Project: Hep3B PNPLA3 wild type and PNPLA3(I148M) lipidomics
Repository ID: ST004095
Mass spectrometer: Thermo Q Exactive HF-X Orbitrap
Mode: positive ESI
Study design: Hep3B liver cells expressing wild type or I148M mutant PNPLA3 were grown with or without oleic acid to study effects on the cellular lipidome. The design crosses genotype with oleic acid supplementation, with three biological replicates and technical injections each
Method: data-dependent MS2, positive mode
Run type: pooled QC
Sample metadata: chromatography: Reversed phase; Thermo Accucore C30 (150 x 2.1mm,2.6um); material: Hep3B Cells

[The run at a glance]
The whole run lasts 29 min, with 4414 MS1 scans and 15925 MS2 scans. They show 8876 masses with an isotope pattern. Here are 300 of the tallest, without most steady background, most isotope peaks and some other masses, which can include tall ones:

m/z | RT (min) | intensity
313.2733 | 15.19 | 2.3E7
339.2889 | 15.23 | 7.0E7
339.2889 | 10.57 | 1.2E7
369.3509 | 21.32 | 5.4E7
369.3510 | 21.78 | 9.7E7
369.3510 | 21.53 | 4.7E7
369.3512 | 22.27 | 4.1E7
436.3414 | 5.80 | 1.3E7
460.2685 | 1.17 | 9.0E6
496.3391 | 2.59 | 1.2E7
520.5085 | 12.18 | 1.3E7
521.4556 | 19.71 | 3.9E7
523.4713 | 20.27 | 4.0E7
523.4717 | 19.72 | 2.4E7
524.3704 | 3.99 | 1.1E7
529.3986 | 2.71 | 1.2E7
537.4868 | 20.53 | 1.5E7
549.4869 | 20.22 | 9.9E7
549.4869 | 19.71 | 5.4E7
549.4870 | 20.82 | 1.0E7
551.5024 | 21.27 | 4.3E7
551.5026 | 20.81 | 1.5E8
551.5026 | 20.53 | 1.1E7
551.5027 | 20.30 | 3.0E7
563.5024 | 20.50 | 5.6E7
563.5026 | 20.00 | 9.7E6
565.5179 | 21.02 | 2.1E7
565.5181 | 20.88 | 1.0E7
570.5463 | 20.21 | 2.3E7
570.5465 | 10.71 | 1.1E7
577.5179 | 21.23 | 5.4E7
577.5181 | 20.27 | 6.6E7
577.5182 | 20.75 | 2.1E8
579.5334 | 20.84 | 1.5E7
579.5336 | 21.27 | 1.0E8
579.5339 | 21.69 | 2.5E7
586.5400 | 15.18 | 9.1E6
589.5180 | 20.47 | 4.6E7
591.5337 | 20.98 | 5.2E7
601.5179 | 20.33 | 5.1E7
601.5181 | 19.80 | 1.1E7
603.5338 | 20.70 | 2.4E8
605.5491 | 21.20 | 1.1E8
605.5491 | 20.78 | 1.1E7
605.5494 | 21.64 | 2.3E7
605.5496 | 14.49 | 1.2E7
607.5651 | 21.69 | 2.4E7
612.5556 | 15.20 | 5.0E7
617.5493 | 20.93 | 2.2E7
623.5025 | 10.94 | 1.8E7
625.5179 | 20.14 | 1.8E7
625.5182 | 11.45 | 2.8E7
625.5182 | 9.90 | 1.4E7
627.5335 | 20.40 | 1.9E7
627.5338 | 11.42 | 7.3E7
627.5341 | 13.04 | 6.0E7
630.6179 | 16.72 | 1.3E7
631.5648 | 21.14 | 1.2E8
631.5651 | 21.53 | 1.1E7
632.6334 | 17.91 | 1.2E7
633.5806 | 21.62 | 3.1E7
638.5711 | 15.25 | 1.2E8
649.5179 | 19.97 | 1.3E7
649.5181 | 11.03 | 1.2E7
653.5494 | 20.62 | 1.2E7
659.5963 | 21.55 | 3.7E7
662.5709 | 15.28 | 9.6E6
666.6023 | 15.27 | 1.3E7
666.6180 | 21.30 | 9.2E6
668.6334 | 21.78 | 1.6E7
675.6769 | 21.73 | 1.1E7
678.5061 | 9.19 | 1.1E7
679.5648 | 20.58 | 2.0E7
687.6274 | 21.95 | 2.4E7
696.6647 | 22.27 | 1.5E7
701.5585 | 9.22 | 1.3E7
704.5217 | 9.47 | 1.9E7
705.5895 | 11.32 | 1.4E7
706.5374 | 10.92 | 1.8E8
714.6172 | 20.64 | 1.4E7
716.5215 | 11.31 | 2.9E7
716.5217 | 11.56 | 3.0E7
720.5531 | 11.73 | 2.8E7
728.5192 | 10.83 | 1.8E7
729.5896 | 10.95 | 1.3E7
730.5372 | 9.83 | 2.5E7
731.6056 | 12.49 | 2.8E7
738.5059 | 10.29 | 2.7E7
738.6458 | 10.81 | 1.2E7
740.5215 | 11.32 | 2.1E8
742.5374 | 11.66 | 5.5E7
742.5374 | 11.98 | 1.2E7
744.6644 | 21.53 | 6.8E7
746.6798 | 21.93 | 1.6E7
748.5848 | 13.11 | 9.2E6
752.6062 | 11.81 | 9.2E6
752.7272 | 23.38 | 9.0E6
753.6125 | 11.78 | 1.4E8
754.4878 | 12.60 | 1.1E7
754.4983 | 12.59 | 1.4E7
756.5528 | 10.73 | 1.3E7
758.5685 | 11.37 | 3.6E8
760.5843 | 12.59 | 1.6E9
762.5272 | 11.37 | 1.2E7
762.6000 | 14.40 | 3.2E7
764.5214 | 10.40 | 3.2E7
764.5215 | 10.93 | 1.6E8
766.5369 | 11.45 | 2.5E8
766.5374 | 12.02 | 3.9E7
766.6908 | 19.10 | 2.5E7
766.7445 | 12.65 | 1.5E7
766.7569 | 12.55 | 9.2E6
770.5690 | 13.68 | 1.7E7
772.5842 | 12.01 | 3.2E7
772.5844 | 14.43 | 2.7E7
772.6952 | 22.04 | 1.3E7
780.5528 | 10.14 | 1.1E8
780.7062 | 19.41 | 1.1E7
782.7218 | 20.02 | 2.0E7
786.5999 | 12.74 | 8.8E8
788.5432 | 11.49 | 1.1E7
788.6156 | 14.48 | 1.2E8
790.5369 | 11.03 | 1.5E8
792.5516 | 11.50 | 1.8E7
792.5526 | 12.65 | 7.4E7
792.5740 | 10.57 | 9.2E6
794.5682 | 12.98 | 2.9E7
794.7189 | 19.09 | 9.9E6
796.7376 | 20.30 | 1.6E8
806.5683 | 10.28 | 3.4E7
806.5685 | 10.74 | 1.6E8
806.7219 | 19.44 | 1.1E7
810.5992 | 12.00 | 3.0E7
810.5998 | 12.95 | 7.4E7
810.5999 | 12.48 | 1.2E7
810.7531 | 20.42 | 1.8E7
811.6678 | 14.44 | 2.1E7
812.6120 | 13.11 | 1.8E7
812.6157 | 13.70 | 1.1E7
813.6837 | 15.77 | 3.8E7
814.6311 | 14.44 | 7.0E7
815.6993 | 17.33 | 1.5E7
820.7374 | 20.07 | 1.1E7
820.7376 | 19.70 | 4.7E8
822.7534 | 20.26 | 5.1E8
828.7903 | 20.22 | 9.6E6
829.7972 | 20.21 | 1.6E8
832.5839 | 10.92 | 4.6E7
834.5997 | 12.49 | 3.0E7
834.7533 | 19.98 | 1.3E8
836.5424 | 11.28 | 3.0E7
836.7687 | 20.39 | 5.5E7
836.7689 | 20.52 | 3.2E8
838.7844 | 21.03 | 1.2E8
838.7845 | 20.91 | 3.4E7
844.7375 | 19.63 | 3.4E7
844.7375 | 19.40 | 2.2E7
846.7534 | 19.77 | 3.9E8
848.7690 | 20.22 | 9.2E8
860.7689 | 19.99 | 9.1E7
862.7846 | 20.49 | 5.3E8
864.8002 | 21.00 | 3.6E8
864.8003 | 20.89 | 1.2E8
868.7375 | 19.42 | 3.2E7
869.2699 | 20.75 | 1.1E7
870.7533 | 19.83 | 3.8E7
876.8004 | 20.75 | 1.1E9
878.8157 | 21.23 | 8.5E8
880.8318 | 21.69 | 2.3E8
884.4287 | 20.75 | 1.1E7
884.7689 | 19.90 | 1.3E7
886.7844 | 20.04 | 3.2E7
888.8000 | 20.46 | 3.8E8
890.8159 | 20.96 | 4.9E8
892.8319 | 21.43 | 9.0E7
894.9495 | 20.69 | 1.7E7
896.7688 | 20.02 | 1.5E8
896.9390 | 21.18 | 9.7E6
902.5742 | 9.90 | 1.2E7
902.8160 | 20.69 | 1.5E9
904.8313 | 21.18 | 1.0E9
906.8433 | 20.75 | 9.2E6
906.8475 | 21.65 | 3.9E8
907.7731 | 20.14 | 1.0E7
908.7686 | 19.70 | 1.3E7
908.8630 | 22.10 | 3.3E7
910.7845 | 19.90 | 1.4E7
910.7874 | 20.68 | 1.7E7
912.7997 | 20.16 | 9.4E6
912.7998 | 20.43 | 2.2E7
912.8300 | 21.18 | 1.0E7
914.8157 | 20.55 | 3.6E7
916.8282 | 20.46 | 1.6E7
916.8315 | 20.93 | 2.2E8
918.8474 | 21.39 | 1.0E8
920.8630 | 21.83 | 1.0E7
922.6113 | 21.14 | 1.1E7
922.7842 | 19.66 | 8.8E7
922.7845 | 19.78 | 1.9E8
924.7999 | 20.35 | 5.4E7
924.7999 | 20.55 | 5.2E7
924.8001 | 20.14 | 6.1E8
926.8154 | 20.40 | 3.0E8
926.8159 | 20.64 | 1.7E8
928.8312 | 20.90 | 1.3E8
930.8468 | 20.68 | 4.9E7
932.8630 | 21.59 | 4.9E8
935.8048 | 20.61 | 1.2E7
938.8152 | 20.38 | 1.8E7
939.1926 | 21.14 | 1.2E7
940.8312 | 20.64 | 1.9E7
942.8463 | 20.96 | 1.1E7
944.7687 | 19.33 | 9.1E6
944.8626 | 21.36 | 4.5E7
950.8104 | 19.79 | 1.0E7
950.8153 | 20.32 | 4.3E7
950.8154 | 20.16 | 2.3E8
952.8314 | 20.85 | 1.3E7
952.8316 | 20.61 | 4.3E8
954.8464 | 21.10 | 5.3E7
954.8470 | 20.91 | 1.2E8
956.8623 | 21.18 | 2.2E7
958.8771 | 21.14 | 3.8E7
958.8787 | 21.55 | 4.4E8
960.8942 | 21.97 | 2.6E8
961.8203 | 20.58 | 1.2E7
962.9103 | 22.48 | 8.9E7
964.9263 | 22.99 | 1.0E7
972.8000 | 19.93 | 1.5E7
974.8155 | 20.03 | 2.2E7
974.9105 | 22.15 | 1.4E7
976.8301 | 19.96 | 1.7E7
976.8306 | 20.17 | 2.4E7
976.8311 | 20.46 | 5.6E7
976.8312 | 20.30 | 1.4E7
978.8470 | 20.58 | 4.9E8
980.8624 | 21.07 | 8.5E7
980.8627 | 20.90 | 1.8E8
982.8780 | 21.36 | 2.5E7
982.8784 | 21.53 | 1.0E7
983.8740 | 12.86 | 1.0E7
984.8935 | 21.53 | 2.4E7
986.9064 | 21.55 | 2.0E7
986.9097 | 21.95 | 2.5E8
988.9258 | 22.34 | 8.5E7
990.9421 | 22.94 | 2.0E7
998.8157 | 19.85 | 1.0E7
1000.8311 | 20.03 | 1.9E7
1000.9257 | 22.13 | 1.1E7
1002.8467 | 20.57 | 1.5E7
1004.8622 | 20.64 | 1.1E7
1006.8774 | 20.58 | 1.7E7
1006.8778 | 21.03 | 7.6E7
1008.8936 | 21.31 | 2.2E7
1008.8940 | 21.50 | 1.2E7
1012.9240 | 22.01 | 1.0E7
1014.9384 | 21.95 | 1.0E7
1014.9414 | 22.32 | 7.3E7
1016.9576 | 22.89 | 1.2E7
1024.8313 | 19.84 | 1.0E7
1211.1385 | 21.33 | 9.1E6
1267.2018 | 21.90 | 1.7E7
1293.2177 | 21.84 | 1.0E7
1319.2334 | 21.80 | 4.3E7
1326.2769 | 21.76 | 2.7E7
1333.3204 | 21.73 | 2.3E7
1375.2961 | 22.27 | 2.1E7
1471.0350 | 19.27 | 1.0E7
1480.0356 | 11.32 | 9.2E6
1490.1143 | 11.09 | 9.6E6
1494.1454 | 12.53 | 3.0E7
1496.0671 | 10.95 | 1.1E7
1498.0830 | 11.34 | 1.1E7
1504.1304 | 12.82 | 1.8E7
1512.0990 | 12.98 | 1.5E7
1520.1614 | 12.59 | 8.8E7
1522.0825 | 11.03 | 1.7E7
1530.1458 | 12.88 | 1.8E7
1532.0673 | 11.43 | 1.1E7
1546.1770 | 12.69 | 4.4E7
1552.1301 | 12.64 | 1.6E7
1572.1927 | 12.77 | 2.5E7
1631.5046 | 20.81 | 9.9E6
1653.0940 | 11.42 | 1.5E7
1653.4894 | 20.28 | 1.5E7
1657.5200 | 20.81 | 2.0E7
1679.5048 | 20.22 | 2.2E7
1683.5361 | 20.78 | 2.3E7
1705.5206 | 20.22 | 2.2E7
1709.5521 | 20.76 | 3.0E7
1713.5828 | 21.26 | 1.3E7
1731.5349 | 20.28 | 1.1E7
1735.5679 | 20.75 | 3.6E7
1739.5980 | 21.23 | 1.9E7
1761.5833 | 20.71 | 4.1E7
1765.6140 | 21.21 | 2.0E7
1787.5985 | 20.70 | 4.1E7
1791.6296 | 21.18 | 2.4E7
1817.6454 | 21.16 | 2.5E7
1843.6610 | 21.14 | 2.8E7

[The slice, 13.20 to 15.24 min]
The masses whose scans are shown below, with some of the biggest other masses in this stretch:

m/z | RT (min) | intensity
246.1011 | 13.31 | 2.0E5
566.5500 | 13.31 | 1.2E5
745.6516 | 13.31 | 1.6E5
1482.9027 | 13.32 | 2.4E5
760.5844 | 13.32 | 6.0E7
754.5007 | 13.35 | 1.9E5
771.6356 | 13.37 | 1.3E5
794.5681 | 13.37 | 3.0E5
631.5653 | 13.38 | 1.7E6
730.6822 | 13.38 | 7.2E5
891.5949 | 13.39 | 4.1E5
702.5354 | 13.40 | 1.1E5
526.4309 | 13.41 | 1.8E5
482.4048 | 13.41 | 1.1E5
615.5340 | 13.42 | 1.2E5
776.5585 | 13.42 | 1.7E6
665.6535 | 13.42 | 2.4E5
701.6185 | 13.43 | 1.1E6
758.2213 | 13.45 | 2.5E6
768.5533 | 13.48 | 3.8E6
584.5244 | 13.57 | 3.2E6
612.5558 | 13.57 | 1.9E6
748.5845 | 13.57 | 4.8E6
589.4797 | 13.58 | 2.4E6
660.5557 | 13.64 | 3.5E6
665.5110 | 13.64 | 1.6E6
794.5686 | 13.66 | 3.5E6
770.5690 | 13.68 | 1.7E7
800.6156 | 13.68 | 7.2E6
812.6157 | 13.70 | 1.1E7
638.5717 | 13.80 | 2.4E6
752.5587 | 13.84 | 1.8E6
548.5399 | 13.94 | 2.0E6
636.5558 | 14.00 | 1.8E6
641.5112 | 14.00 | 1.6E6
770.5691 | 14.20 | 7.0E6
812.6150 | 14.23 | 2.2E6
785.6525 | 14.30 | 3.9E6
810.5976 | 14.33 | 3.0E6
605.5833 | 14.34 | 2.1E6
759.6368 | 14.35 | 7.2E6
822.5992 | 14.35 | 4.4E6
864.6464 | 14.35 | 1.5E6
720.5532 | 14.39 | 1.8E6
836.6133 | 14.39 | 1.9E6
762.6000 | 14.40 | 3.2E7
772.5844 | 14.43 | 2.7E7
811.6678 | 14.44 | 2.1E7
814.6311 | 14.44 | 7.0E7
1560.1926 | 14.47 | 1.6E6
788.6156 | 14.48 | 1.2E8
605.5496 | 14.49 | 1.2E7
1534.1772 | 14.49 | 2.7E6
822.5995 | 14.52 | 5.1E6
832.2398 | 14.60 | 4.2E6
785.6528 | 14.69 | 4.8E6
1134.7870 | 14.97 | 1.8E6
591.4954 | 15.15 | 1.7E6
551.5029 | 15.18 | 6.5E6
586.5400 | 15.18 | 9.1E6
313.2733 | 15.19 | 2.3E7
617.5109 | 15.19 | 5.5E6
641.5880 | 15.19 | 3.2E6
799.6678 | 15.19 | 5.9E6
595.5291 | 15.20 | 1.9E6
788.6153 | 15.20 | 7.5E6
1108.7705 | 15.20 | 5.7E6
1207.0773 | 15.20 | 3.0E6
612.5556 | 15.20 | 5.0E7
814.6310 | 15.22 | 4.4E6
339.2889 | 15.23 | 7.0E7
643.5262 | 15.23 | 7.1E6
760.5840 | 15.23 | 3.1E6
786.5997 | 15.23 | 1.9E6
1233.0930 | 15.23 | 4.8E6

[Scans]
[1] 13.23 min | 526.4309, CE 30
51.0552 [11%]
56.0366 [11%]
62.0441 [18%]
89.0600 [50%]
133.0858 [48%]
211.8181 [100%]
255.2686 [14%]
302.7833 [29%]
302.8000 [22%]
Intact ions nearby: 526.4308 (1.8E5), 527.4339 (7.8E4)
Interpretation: Formula: undetermined. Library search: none.

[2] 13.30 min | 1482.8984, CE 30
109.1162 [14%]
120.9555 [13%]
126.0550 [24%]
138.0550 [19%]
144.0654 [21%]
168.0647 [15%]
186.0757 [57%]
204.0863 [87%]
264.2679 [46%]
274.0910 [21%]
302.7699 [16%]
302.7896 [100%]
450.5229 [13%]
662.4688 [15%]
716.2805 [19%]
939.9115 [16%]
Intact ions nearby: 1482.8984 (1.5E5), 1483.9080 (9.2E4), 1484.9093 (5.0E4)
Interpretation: Formula: undetermined. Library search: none.

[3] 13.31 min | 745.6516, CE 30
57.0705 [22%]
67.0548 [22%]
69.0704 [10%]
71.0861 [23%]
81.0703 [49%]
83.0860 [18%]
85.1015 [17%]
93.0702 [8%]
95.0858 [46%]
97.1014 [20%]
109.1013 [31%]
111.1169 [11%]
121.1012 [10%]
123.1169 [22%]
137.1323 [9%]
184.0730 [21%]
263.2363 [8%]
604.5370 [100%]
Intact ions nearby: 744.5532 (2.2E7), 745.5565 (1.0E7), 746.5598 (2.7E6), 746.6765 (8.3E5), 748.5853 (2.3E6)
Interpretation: Formula: undetermined. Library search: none. The spectrum may be mixed.

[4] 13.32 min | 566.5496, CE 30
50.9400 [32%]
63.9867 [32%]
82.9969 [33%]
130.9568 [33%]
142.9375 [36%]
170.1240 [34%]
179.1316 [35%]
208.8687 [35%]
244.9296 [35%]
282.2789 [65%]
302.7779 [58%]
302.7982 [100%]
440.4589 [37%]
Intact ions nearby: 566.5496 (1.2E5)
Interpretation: Likely inorganic or metal-containing ion. Estimated probability 0.65.

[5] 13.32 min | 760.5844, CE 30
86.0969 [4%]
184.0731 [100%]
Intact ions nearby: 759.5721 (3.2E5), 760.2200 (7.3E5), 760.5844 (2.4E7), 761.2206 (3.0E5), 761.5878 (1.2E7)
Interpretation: Ion C42H83NO8P+, likely [M+H]+ of C42H82NO8P; structure open. Estimated probability 0.94.
Annotated peaks:
- m/z 184.0731 C5H15NO4P+
- m/z 86.0969 C5H12N+

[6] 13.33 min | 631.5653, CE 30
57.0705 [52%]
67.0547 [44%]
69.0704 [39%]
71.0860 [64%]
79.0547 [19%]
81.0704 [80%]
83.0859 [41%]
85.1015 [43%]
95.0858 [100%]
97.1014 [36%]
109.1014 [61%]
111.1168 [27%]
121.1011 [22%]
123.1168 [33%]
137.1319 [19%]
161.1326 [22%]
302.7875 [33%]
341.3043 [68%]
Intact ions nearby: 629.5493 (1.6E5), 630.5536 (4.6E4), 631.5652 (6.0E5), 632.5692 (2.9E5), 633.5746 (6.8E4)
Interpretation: Best ion formula, uncertain: C41H75O4+.
Annotated peaks:
- m/z 161.1326 C12H17+
- m/z 137.1319 C10H17+
- m/z 123.1168 C9H15+
- m/z 121.1011 C9H13+
- m/z 111.1168 C8H15+
- m/z 109.1014 C8H13+
- m/z 97.1014 C7H13+
- m/z 95.0858 C7H11+
- m/z 85.1015 C6H13+
- m/z 83.0859 C6H11+
- m/z 81.0704 C6H9+
- m/z 79.0547 C6H7+
- m/z 71.0860 C5H11+
- m/z 69.0704 C5H9+
- m/z 67.0547 C5H7+
- m/z 57.0705 C4H9+

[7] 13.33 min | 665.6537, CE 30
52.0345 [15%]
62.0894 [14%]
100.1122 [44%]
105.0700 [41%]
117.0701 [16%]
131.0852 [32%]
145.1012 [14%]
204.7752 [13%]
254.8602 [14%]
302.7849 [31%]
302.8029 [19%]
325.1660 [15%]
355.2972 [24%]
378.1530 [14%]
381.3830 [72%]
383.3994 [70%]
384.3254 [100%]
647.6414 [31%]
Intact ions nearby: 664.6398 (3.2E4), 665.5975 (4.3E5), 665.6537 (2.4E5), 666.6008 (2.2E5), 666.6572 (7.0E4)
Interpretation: Formula: undetermined. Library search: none. The spectrum may be mixed.

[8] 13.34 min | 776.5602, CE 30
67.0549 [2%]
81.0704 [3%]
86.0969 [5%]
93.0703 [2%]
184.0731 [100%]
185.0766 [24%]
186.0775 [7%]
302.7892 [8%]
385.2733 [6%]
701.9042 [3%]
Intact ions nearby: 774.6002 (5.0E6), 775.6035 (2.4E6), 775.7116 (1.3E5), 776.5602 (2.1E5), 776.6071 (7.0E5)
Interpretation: Ion formula C45H79NO7P+; adduct and structure open. Estimated probability 0.95.
Annotated peaks:
- m/z 385.2733 C18H42O6P+
- m/z 184.0731 C5H15NO4P+
- m/z 86.0969 C5H12N+

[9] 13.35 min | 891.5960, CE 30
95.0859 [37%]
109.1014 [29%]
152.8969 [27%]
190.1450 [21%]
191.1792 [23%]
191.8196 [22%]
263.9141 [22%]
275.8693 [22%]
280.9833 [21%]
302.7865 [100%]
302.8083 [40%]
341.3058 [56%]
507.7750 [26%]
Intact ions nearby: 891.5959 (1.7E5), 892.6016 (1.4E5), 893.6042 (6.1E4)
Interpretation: Formula: undetermined. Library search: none.

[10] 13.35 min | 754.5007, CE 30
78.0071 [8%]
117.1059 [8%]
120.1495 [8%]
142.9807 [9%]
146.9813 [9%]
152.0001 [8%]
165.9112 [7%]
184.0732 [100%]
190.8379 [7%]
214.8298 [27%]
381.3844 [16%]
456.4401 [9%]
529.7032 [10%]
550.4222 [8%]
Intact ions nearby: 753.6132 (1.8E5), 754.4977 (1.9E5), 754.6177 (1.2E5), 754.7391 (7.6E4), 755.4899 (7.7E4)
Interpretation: Likely the lipid PS O-35:5 (C41H72NO9P, [M+H]+). Estimated probability 0.79. The spectrum may be mixed.
Annotated peaks:
- m/z 184.0732 C5H15NO4P+

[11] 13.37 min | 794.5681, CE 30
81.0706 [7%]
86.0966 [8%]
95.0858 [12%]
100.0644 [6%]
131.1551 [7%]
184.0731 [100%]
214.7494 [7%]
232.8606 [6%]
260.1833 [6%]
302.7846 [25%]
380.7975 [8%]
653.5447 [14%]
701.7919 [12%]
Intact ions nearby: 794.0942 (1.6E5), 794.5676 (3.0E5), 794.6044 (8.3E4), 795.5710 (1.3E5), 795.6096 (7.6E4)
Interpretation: Best ion formula, uncertain: C45H81NO8P+. This scan alone may not settle the call. Estimated probability 0.74.
Annotated peaks:
- m/z 184.0731 C5H15NO4P+
- m/z 95.0858 C7H11+
- m/z 86.0966 C5H12N+
- m/z 81.0706 C6H9+

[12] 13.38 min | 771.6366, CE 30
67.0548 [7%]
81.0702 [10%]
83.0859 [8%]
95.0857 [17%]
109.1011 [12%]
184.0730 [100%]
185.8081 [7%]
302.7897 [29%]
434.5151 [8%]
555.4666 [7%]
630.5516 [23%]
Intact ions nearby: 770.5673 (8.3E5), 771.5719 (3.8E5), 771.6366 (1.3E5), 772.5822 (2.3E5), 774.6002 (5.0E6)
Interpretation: Formula: undetermined. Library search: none. The spectrum may be mixed.

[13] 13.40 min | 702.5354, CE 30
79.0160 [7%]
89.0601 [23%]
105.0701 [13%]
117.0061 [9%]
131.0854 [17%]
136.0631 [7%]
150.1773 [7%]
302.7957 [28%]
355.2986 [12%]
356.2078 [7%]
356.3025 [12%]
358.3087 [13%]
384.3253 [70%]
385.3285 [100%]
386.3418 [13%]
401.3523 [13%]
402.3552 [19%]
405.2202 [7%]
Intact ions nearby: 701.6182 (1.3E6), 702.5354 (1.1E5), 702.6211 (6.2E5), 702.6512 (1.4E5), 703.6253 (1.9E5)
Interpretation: Formula: undetermined. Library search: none. The spectrum may be mixed.

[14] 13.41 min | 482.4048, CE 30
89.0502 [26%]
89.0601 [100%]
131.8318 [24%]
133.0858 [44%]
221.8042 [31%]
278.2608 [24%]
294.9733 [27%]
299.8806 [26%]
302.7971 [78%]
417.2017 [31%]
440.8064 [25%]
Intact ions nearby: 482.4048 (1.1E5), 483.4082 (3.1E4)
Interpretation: Formula: undetermined. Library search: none.

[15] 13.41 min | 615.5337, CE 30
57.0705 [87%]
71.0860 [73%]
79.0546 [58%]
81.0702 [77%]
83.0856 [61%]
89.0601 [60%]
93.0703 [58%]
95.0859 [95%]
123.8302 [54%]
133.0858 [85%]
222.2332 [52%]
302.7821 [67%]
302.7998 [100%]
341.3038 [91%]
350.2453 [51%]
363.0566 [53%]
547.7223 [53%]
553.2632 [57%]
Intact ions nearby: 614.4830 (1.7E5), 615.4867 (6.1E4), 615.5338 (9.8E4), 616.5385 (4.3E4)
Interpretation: Best ion formula, uncertain: C40H71O4+.

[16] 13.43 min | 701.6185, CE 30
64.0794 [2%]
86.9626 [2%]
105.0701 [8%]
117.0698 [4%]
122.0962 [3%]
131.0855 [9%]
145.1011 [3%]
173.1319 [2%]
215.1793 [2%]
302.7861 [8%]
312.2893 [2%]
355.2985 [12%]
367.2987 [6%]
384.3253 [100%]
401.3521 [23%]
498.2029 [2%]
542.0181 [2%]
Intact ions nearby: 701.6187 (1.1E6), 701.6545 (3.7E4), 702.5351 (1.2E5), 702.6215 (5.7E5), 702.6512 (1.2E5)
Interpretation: Best ion formula, uncertain: C44H81N2O4+. Estimated probability 0.67. Likely class: Fatty Acyls.
Annotated peaks:
- m/z 131.0855 C10H11+
- m/z 117.0698 C9H9+
- m/z 105.0701 C8H9+
Possible structures for C44H80N2O4 [M+H]+ (probability):
- CCCCCCC(O)CCCCCCCCCCC(=O)NCc1cccc(CNC(=O)CCCCCCCCCCC(O)CCCCCC)c1: 50%
- something else: 50%

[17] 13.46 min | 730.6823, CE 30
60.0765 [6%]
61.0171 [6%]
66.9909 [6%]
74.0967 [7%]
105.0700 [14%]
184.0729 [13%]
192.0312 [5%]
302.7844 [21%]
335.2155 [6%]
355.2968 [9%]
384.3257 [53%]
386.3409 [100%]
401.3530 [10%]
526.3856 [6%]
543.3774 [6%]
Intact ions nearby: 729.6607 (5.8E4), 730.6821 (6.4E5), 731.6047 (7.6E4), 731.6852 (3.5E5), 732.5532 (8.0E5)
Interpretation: Formula: undetermined. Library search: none.

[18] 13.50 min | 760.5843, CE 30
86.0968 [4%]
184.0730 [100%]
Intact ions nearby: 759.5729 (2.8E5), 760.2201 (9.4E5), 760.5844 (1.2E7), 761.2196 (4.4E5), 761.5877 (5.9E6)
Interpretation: Ion C42H83NO8P+, likely [M+H]+ of C42H82NO8P; structure open. Estimated probability 0.94.
Annotated peaks:
- m/z 184.0730 C5H15NO4P+
- m/z 86.0968 C5H12N+

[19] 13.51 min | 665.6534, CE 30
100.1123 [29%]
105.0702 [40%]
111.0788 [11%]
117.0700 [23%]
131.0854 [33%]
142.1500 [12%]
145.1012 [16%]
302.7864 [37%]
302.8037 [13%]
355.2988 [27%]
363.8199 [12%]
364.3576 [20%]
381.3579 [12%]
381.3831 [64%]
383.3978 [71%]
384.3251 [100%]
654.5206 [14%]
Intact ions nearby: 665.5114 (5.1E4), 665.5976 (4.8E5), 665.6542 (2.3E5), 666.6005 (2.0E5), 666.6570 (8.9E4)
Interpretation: Best ion formula, uncertain: C42H85N2O3+. The spectrum may be mixed.

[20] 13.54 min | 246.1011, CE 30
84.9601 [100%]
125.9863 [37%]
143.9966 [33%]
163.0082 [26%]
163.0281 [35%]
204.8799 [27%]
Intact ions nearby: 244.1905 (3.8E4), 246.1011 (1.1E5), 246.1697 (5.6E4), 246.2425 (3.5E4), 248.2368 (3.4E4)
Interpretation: Likely calcium adduct ion: CaC9H20NO4+. Estimated probability 0.51.

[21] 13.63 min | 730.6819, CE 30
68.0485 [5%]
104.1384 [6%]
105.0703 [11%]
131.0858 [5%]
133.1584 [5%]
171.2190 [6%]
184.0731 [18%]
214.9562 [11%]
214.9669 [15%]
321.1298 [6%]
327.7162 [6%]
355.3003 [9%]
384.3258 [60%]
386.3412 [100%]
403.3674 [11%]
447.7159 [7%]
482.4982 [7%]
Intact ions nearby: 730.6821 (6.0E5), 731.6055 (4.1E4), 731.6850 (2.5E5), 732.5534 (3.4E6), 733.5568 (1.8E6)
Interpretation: Formula: undetermined. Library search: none.

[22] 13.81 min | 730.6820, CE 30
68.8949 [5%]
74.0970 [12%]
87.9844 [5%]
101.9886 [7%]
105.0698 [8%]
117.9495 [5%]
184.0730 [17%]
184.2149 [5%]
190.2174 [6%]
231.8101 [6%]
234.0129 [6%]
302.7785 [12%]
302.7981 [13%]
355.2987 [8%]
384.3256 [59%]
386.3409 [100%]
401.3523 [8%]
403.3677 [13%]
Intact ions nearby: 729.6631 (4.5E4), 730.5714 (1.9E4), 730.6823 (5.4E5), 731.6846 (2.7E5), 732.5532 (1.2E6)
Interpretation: Formula: undetermined. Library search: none.

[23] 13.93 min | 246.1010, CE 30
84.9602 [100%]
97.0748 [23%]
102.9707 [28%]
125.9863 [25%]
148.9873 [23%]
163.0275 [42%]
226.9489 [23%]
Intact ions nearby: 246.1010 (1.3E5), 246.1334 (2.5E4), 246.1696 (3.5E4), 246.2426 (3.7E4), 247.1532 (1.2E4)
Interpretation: Likely calcium adduct ion: CaC9H20NO4+. Estimated probability 0.51.

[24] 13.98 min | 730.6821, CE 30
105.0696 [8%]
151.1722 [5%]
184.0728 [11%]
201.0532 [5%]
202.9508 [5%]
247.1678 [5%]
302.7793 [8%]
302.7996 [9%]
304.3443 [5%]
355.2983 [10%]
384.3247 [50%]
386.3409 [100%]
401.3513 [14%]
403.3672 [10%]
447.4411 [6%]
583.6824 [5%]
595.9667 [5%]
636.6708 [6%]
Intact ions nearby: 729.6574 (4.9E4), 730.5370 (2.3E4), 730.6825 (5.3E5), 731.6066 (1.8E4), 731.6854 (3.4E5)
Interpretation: Candidate ion formulas, none certain: C44H93NO4P+ 0.23. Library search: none.

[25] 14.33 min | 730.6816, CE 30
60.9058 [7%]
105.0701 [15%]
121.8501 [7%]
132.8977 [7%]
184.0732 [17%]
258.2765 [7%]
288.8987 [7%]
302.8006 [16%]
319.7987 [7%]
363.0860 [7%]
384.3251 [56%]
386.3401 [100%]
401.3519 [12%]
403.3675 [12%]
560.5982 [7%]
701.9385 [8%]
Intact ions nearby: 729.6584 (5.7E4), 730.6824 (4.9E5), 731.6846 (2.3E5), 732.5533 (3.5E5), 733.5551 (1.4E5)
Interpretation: Candidate ion formulas, none certain: C44H93NO4P+ 0.14. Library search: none.

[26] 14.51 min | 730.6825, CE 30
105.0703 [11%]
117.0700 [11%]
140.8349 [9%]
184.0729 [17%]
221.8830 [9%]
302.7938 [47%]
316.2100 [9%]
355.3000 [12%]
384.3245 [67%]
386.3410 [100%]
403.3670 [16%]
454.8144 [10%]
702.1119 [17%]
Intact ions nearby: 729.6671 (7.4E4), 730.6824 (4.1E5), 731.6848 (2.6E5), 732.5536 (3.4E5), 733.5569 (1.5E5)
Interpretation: Formula: undetermined. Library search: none.

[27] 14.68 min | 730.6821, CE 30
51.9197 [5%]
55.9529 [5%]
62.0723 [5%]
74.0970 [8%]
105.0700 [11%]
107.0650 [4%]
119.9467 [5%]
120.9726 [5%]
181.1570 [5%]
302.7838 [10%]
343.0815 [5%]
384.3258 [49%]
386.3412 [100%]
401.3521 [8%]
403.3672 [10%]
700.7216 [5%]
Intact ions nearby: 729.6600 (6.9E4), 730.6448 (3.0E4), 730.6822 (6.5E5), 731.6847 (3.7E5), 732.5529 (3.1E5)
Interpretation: Formula: undetermined. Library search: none.

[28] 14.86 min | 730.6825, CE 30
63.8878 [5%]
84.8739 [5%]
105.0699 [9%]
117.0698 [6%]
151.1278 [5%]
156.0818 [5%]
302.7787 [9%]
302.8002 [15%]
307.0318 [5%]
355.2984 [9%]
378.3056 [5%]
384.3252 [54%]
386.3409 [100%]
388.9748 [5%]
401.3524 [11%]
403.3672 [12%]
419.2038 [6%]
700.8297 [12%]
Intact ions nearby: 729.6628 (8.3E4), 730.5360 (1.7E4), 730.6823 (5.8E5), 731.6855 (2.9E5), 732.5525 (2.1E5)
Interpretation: Candidate ion formulas, none certain: C44H93NO4P+ 0.46. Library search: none.

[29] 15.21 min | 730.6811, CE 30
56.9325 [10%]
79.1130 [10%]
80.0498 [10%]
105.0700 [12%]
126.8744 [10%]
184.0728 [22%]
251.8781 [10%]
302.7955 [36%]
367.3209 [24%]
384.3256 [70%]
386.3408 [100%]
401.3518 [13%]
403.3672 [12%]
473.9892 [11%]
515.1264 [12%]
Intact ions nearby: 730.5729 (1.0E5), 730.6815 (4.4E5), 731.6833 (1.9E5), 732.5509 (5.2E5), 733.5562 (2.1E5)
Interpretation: Formula: undetermined. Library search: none.

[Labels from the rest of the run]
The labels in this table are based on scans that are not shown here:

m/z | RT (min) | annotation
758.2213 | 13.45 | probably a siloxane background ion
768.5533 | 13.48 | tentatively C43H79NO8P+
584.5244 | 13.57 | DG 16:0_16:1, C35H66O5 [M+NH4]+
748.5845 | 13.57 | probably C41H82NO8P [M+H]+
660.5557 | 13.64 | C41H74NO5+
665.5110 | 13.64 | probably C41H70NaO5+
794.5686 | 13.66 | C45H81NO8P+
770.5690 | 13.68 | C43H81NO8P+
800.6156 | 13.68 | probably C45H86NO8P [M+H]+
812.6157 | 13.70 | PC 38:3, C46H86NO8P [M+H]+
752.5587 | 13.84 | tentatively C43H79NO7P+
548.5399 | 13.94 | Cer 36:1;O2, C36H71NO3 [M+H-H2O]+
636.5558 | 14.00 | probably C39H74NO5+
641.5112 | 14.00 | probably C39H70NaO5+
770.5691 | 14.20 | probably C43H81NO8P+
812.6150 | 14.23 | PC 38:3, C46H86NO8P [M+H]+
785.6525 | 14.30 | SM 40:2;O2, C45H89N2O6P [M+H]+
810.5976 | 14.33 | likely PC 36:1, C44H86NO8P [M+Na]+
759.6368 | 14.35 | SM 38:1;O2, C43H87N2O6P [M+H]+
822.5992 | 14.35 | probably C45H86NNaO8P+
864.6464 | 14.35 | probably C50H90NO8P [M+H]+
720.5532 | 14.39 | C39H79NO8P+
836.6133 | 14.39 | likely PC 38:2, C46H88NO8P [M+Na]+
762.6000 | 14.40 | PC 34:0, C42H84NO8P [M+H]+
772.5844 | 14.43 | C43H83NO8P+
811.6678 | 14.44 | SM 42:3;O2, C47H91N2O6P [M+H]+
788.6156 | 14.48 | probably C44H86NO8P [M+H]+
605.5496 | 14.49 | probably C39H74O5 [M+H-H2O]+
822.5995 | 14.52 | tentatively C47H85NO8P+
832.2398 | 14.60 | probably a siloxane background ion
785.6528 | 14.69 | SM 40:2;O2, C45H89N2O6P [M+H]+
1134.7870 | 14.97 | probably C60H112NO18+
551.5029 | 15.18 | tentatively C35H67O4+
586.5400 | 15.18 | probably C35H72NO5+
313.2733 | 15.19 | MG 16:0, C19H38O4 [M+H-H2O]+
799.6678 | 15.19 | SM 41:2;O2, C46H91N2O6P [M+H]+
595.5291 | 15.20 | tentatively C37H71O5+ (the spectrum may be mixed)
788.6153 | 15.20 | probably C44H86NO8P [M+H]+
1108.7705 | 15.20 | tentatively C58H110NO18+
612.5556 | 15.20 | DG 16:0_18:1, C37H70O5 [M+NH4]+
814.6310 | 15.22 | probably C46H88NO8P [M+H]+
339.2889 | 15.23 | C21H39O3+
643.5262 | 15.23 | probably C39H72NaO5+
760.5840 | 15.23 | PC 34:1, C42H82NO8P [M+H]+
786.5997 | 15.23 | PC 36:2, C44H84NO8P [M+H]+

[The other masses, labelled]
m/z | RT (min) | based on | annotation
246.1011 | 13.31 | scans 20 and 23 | probably a calcium adduct ion
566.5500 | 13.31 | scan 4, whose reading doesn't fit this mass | unknown
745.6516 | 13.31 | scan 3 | unknown
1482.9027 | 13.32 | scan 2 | unknown
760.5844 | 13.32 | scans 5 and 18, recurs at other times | probably C42H82NO8P [M+H]+ (perhaps background, or a peak's tail)
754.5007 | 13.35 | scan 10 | likely PS O-35:5, C41H72NO9P [M+H]+ (the spectrum may be mixed)
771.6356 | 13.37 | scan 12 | unknown
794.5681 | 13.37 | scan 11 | tentatively C45H81NO8P+
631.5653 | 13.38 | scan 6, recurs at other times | tentatively C41H75O4+ (perhaps background, or a peak's tail)
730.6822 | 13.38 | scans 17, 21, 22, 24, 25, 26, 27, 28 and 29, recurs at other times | unknown (perhaps background, or a peak's tail)
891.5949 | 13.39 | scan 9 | unknown
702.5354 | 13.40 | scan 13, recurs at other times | unknown (perhaps background, or a peak's tail)
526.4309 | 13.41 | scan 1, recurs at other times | unknown (perhaps background, or a peak's tail)
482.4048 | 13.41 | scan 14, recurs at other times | unknown (perhaps background, or a peak's tail)
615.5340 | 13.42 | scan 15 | tentatively C40H71O4+
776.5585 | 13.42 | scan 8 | C45H79NO7P+
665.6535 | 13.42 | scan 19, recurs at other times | tentatively C42H85N2O3+ (the spectrum may be mixed) (perhaps background, or a peak's tail)
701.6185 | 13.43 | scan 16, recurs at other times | tentatively C44H81N2O4+ (perhaps background, or a peak's tail)
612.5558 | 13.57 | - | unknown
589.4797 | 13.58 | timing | probably [M+Na]+ of the molecule that gives 584.5244 (DG 16:0_16:1)
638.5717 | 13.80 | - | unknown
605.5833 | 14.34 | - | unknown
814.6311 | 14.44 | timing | probably [M+H]+ of the molecule that gives 836.6133 (likely PC 38:2)
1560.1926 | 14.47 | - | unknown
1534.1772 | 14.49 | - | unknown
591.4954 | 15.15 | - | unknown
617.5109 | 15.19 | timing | probably [M+Na]+ of the molecule that gives 612.5556 (DG 16:0_18:1)
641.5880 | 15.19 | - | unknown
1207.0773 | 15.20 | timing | probably [2M+NH4]+ of the molecule that gives 612.5556 (DG 16:0_18:1)
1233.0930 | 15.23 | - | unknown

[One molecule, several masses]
- At 13.57 min, 2 masses probably come from one molecule, DG 16:0_16:1 (C35H66O5): 584.5244 [M+NH4]+ and 589.4797 [M+Na]+.
- At 14.39 min, 2 masses probably come from one molecule, likely PC 38:2 (C46H88NO8P): 836.6133 [M+Na]+ and 814.6311 [M+H]+.
- At 15.20 min, 3 masses probably come from one molecule, DG 16:0_18:1 (C37H70O5): 612.5556 [M+NH4]+, 617.5109 [M+Na]+ and 1207.0773 [2M+NH4]+.